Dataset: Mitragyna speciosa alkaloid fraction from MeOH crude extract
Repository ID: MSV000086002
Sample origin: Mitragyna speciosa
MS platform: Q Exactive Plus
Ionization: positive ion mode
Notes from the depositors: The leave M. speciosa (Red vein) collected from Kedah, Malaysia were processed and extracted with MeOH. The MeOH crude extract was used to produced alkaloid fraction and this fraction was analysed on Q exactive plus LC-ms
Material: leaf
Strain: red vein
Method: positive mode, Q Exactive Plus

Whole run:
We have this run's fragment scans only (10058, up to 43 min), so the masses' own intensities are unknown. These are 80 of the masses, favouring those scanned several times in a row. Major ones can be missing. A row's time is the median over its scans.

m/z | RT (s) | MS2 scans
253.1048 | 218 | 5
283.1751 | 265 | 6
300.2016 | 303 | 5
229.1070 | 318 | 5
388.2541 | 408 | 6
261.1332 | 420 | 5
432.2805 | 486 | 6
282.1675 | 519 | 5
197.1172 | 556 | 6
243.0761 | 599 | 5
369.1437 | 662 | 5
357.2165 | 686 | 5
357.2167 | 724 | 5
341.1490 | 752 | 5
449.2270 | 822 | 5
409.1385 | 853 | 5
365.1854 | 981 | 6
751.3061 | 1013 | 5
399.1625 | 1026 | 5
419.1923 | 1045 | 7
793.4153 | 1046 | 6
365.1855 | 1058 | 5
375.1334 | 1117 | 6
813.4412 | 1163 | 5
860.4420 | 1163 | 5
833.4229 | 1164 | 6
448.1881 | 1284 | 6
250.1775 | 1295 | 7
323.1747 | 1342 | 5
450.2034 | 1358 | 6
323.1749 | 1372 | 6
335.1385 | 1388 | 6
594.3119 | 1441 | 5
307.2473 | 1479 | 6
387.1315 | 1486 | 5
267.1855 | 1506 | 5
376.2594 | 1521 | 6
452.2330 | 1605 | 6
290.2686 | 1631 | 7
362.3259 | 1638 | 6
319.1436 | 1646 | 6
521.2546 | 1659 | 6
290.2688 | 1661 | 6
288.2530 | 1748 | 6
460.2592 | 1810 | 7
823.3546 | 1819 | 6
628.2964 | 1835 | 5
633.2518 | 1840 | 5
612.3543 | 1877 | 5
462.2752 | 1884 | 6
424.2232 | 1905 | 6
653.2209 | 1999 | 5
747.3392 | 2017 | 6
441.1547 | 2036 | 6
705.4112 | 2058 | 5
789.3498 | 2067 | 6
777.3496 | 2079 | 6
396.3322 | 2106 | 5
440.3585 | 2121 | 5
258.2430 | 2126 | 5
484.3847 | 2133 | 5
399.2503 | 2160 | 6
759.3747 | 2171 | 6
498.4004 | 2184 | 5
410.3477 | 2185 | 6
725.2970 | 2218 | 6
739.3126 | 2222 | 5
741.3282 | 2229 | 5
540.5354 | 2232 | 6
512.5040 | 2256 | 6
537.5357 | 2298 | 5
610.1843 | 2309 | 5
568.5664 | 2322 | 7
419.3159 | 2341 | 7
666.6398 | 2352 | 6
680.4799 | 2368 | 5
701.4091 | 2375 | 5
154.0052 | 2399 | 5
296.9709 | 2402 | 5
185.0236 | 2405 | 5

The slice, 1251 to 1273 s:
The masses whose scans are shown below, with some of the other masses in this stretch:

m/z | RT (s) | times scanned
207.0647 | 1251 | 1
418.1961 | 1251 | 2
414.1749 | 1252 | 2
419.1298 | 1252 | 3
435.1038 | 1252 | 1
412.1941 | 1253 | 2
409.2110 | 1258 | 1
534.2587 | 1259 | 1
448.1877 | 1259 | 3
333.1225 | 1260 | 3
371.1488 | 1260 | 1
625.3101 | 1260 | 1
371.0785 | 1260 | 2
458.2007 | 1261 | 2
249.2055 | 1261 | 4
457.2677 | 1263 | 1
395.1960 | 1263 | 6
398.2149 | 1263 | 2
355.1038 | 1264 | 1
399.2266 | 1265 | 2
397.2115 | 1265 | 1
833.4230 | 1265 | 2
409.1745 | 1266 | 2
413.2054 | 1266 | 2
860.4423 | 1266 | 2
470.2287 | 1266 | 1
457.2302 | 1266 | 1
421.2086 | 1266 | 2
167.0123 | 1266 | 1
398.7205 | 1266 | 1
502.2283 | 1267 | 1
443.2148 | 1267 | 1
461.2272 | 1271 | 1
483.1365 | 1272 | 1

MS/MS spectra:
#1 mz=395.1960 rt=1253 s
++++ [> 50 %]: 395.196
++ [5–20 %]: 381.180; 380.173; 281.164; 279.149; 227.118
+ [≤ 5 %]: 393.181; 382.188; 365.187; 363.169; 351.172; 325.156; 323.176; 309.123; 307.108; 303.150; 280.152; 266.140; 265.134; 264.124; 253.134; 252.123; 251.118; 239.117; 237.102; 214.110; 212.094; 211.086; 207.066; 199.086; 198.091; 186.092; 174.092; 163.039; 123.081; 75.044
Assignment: Composition C23H27N2O4+; not identified further. May be an in-source fragment.
Assigned peaks: 395.196: C23H27N2O4+ (precursor) | 382.188: C22H26N2O4+• | 381.180: C22H25N2O4+ | 380.173: C22H24N2O4+• | 365.187: C22H25N2O3+ | 363.169: C22H23N2O3+ | 325.156: C19H21N2O3+ | 309.123: C18H17N2O3+ | 307.108: C18H15N2O3+ | 281.164: C18H21N2O+ | 279.149: C18H19N2O+ | 253.134: C16H17N2O+ | 251.118: C16H15N2O+ | 239.117: C15H15N2O+ | 237.102: C15H13N2O+ | 227.118: C14H15N2O+ | 212.094: C13H12N2O+• | 211.086: C13H11N2O+ | 207.066: C11H11O4+ | 199.086: C12H11N2O+ | 186.092: C12H12NO+ | 174.092: C11H12NO+ | 123.081: C8H11O+

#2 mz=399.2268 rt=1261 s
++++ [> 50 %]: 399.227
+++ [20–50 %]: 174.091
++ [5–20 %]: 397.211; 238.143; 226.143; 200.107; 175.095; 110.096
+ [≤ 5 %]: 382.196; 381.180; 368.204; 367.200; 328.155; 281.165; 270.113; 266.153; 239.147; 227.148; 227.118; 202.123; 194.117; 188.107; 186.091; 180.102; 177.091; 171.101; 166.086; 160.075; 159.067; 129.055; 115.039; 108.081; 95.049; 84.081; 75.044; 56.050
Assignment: Formula C23H30N2O4, ion [M+H]+. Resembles Mitragynine (CCC1CN2CCc3c([nH]c4cccc(OC)c34)C2CC1C(=COC)C(=O)OC) but not peak for peak; possibly an isomer.
Assigned peaks: 399.227: C23H31N2O4+ (precursor) | 367.200: C22H27N2O3+ | 328.155: C19H22NO4+ | 270.113: C16H16NO3+ | 238.143: C13H20NO3+ | 226.143: C12H20NO3+ | 202.123: C13H16NO+ | 200.107: C13H14NO+ | 194.117: C11H16NO2+ | 188.107: C12H14NO+ | 186.091: C12H12NO+ | 180.102: C10H14NO2+ | 174.091: C11H12NO+ | 171.101: C9H15O3+ | 166.086: C9H12NO2+ | 160.075: C10H10NO+ | 129.055: C6H9O3+ | 110.096: C7H12N+ | 108.081: C7H10N+ | 84.081: C5H10N+

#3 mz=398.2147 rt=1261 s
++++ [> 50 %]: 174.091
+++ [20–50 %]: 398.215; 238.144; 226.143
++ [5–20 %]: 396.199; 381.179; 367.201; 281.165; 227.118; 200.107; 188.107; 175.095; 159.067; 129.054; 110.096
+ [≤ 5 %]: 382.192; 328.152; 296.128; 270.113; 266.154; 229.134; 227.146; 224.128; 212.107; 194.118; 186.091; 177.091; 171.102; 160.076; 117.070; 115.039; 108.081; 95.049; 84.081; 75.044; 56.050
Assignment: Ion C23H29N2O4+, likely [M+H]+ of C23H28N2O4; structure open. What was isolated is the M+1 isotope of that ion.

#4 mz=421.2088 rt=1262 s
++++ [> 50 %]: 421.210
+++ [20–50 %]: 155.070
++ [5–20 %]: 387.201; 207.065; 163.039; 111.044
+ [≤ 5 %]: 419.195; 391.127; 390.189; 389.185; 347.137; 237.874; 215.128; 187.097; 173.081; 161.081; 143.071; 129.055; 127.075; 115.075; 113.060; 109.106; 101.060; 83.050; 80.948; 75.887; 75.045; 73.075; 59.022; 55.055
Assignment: Likely Mitragynine, CCC1CN2CCc3c([nH]c4cccc(OC)c34)C2CC1C(=COC)C(=O)OC (C23H30N2O4, [M+Na]+). This ion alone may not settle the call.
Assigned peaks: 421.210: C23H30N2NaO4+ (precursor) | 389.185: C22H26N2NaO3+ | 347.137: C19H20N2NaO3+ | 215.128: C11H19O4+ | 207.065: C11H11O4+ | 187.097: C9H15O4+ | 173.081: C8H13O4+ | 163.039: C9H7O3+ | 161.081: C7H13O4+ | 155.070: C8H11O3+ | 143.071: C7H11O3+ | 129.055: C6H9O3+ | 127.075: C7H11O2+ | 115.075: C6H11O2+ | 111.044: C6H7O2+ | 101.060: C5H9O2+ | 83.050: C5H7O+ | 75.045: C3H7O2+ | 55.055: C4H7+

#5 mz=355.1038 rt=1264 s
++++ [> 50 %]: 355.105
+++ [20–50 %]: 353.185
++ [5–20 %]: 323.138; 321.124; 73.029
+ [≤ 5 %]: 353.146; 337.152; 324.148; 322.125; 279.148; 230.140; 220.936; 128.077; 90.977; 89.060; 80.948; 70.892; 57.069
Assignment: Tentative composition C20H16N2NaO3+. This ion alone may not settle the call.

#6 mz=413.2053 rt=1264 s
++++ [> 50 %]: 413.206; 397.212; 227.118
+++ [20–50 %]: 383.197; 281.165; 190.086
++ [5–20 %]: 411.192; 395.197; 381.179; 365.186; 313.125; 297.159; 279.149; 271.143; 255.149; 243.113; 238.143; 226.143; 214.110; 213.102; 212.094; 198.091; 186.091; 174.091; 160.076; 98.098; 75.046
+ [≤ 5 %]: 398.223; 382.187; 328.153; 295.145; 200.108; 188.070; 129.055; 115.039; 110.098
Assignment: Ion C23H29N2O5+, likely [M+H]+ of C23H28N2O5; structure open.
Assigned peaks: 413.206: C23H29N2O5+ (precursor) | 395.197: C23H27N2O4+ | 383.197: C22H27N2O4+ | 381.179: C22H25N2O4+ | 365.186: C22H25N2O3+ | 297.159: C18H21N2O2+ | 295.145: C18H19N2O2+ | 281.165: C18H21N2O+ | 279.149: C18H19N2O+ | 271.143: C16H19N2O2+ | 255.149: C16H19N2O+ | 243.113: C14H15N2O2+ | 238.143: C13H20NO3+ | 227.118: C14H15N2O+ | 226.143: C12H20NO3+ | 214.110: C13H14N2O+• | 213.102: C13H13N2O+ | 198.091: C13H12NO+ | 190.086: C11H12NO2+ | 188.070: C11H10NO2+ | 186.091: C12H12NO+ | 174.091: C11H12NO+ | 160.076: C10H10NO+ | 115.039: C5H7O3+

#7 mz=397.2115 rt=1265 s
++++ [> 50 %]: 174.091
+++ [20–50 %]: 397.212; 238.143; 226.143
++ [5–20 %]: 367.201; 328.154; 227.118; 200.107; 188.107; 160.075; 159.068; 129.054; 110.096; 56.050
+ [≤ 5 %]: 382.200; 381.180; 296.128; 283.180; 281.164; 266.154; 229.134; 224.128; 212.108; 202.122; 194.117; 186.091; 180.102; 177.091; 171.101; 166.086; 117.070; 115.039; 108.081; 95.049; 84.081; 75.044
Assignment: Ion C23H29N2O4+, likely [M+H]+ of C23H28N2O4; structure open.
Assigned peaks: 397.212: C23H29N2O4+ (precursor) | 367.201: C22H27N2O3+ | 328.154: C19H22NO4+ | 281.164: C18H21N2O+ | 238.143: C13H20NO3+ | 227.118: C14H15N2O+ | 226.143: C12H20NO3+ | 200.107: C13H14NO+ | 188.107: C12H14NO+ | 177.091: C11H13O2+ | 174.091: C11H12NO+ | 171.101: C9H15O3+ | 160.075: C10H10NO+ | 129.054: C6H9O3+ | 110.096: C7H12N+ | 84.081: C5H10N+ | 56.050: C3H6N+
Structure candidates for C23H28N2O4 [M+H]+, most likely first: Paynantheine, C=CC1CN2CCc3c([nH]c4cccc(OC)c34)C2CC1C(=COC)C(=O)OC, p=45% | other, p=55%

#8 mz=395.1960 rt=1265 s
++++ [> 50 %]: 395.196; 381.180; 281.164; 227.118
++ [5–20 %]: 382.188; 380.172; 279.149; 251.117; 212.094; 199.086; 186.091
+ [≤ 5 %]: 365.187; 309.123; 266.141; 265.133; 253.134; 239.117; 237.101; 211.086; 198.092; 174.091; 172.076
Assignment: Composition C23H27N2O4+; not identified further.
Assigned peaks: 395.196: C23H27N2O4+ (precursor) | 382.188: C22H26N2O4+• | 381.180: C22H25N2O4+ | 380.172: C22H24N2O4+• | 281.164: C18H21N2O+ | 279.149: C18H19N2O+ | 251.117: C16H15N2O+ | 239.117: C15H15N2O+ | 227.118: C14H15N2O+ | 212.094: C13H12N2O+• | 211.086: C13H11N2O+ | 199.086: C12H11N2O+ | 198.092: C13H12NO+ | 186.091: C12H12NO+
Structure candidates, most likely first: C=CC1CN2CCC3=c4c(OC)cccc4=NC3=C2CC1C(=COC)C(=O)OC as [M+H]+, p=16% | C=CC1C[N+]2([O-])CCc3c([nH]c4cccc(OC)c34)C2CC1C(=COC)C(=O)OC as [M+H-H2O]+, p=9% | other, p=75%

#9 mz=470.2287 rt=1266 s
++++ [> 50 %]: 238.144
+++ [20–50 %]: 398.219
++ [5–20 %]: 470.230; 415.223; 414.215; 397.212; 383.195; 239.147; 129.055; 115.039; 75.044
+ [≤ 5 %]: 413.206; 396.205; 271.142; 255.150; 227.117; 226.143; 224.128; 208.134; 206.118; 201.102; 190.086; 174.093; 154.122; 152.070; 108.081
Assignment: Tentative composition C25H32N3O6+.
Assigned peaks: 470.230: C25H32N3O6+ (precursor) | 415.223: C23H31N2O5+ | 414.215: C23H30N2O5+• | 398.219: C23H30N2O4+• | 397.212: C23H29N2O4+ | 383.195: C22H27N2O4+ | 238.144: C13H20NO3+ | 201.102: C12H13N2O+ | 190.086: C11H12NO2+ | 129.055: C6H9O3+ | 115.039: C5H7O3+ | 75.044: C3H7O2+

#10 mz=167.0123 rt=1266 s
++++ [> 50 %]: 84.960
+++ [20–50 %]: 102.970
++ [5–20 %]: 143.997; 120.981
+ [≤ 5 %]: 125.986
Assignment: Reads as inorganic or metal-containing ion.

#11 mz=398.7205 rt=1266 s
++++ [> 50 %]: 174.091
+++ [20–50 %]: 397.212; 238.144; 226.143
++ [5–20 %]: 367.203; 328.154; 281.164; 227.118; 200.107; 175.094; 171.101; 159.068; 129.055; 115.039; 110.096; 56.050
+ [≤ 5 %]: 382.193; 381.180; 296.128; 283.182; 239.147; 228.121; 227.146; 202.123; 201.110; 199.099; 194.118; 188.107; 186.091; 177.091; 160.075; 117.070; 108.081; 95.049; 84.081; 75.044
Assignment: Small ions: 115.039 C5H7O3+, 110.096 C7H12N+, 56.050 C3H6N+. No confident formula. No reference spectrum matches.

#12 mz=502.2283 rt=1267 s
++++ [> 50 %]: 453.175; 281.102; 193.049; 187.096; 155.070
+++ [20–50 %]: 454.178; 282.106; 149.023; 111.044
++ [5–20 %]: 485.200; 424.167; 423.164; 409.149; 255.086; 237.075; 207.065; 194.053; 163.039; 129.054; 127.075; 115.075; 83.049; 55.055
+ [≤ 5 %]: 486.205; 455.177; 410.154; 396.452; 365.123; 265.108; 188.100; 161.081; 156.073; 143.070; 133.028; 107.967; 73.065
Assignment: Ion C23H36NO11+, likely [M+NH4]+ of C23H32O11; structure open. Class: Carboxylic acids and derivatives.
Assigned peaks: 485.200: C23H33O11+ | 453.175: C22H29O10+ | 423.164: C21H27O9+ | 409.149: C20H25O9+ | 281.102: C14H17O6+ | 255.086: C12H15O6+ | 237.075: C12H13O5+ | 207.065: C11H11O4+ | 193.049: C10H9O4+ | 187.096: C9H15O4+ | 163.039: C9H7O3+ | 161.081: C7H13O4+ | 155.070: C8H11O3+ | 149.023: C8H5O3+ | 143.070: C7H11O3+ | 129.054: C6H9O3+ | 127.075: C7H11O2+ | 115.075: C6H11O2+ | 111.044: C6H7O2+ | 83.049: C5H7O+ | 73.065: C4H9O+ | 55.055: C4H7+

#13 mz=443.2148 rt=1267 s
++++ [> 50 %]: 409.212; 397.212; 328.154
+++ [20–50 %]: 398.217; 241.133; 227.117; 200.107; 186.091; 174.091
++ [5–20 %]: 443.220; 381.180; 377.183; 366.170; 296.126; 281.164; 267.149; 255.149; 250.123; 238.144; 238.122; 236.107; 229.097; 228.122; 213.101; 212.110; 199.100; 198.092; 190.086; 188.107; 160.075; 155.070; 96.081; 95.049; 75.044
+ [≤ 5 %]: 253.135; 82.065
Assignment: Small ions: 96.081 C6H10N+, 95.049 C6H7O+, 75.044 C3H7O2+. Candidate ion formulas, none certain: C24H31N2O6+ 0.20. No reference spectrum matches.

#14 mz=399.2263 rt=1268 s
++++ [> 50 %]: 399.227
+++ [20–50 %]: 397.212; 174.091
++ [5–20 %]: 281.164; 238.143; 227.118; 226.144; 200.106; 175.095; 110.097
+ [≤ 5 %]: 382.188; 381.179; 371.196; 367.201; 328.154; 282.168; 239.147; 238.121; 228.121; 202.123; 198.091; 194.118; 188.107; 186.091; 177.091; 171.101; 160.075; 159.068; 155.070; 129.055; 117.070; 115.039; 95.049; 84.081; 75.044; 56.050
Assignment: Level 3: C23H30N2O4 | [M+H]+ | Mitragynine or isomer | CCC1CN2CCc3c([nH]c4cccc(OC)c34)C2CC1C(=COC)C(=O)OC.
Assigned peaks: 399.227: C23H31N2O4+ (precursor) | 367.201: C22H27N2O3+ | 328.154: C19H22NO4+ | 238.143: C13H20NO3+ | 226.144: C12H20NO3+ | 200.106: C13H14NO+ | 194.118: C11H16NO2+ | 186.091: C12H12NO+ | 174.091: C11H12NO+ | 129.055: C6H9O3+ | 110.097: C7H12N+

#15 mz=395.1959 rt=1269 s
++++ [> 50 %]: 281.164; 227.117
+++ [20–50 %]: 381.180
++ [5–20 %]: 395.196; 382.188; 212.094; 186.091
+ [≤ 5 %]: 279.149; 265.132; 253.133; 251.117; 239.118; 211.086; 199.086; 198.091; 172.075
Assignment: Composition C23H27N2O4+; not identified further.
Assigned peaks: 395.196: C23H27N2O4+ (precursor) | 381.180: C22H25N2O4+ | 281.164: C18H21N2O+ | 227.117: C14H15N2O+ | 199.086: C12H11N2O+ | 186.091: C12H12NO+
Structure candidates, most likely first: C=CC1CN2CCC3=c4c(OC)cccc4=NC3=C2CC1C(=COC)C(=O)OC as [M+H]+, p=16% | C=CC1C[N+]2([O-])CCc3c([nH]c4cccc(OC)c34)C2CC1C(=COC)C(=O)OC as [M+H-H2O]+, p=9% | other, p=75%

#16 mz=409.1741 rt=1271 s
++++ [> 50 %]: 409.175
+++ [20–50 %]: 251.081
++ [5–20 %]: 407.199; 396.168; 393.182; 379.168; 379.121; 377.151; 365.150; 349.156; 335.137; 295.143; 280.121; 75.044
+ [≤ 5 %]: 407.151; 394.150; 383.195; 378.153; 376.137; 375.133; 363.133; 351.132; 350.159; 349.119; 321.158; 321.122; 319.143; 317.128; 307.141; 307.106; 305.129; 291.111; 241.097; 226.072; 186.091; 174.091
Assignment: Losses from the precursor: C2H6O to 363.133. Small ions: 75.044 C3H7O2+. No confident formula. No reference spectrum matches.

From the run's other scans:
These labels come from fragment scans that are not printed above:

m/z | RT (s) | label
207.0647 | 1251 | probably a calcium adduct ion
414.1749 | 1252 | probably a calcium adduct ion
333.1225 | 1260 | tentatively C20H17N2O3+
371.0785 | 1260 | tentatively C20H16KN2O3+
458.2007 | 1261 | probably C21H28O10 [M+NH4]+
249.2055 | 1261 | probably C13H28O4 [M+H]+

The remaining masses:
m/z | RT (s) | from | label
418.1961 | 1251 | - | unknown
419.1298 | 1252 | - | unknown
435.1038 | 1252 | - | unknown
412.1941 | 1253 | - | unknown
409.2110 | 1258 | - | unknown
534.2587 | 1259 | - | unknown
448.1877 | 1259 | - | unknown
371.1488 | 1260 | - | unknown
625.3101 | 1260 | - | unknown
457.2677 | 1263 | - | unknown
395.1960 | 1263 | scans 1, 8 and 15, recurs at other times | C23H27N2O4+ (perhaps background, or a peak's tail)
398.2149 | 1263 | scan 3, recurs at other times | perhaps an isotope peak of C23H29N2O4+ (perhaps background, or a peak's tail)
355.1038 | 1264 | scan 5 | tentatively C20H16N2NaO3+
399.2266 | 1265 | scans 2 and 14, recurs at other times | tentatively Mitragynine or an isomer, C23H30N2O4 [M+H]+ (perhaps background, or a peak's tail)
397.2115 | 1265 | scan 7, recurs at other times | probably C23H28N2O4 [M+H]+ (perhaps background, or a peak's tail)
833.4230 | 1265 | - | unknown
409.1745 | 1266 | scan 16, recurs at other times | unknown (perhaps background, or a peak's tail)
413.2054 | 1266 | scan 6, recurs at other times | probably C23H28N2O5 [M+H]+ (perhaps background, or a peak's tail)
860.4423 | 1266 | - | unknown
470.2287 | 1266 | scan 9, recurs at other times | tentatively C25H32N3O6+ (perhaps background, or a peak's tail)
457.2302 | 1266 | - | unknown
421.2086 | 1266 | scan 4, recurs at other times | likely Mitragynine, C23H30N2O4 [M+Na]+ (perhaps background, or a peak's tail)
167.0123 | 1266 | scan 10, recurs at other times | probably an inorganic or metal-containing ion (perhaps background, or a peak's tail)
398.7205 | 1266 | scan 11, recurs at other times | unknown (perhaps background, or a peak's tail)
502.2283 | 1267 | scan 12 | probably C23H32O11 [M+NH4]+
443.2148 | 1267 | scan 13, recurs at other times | unknown (perhaps background, or a peak's tail)
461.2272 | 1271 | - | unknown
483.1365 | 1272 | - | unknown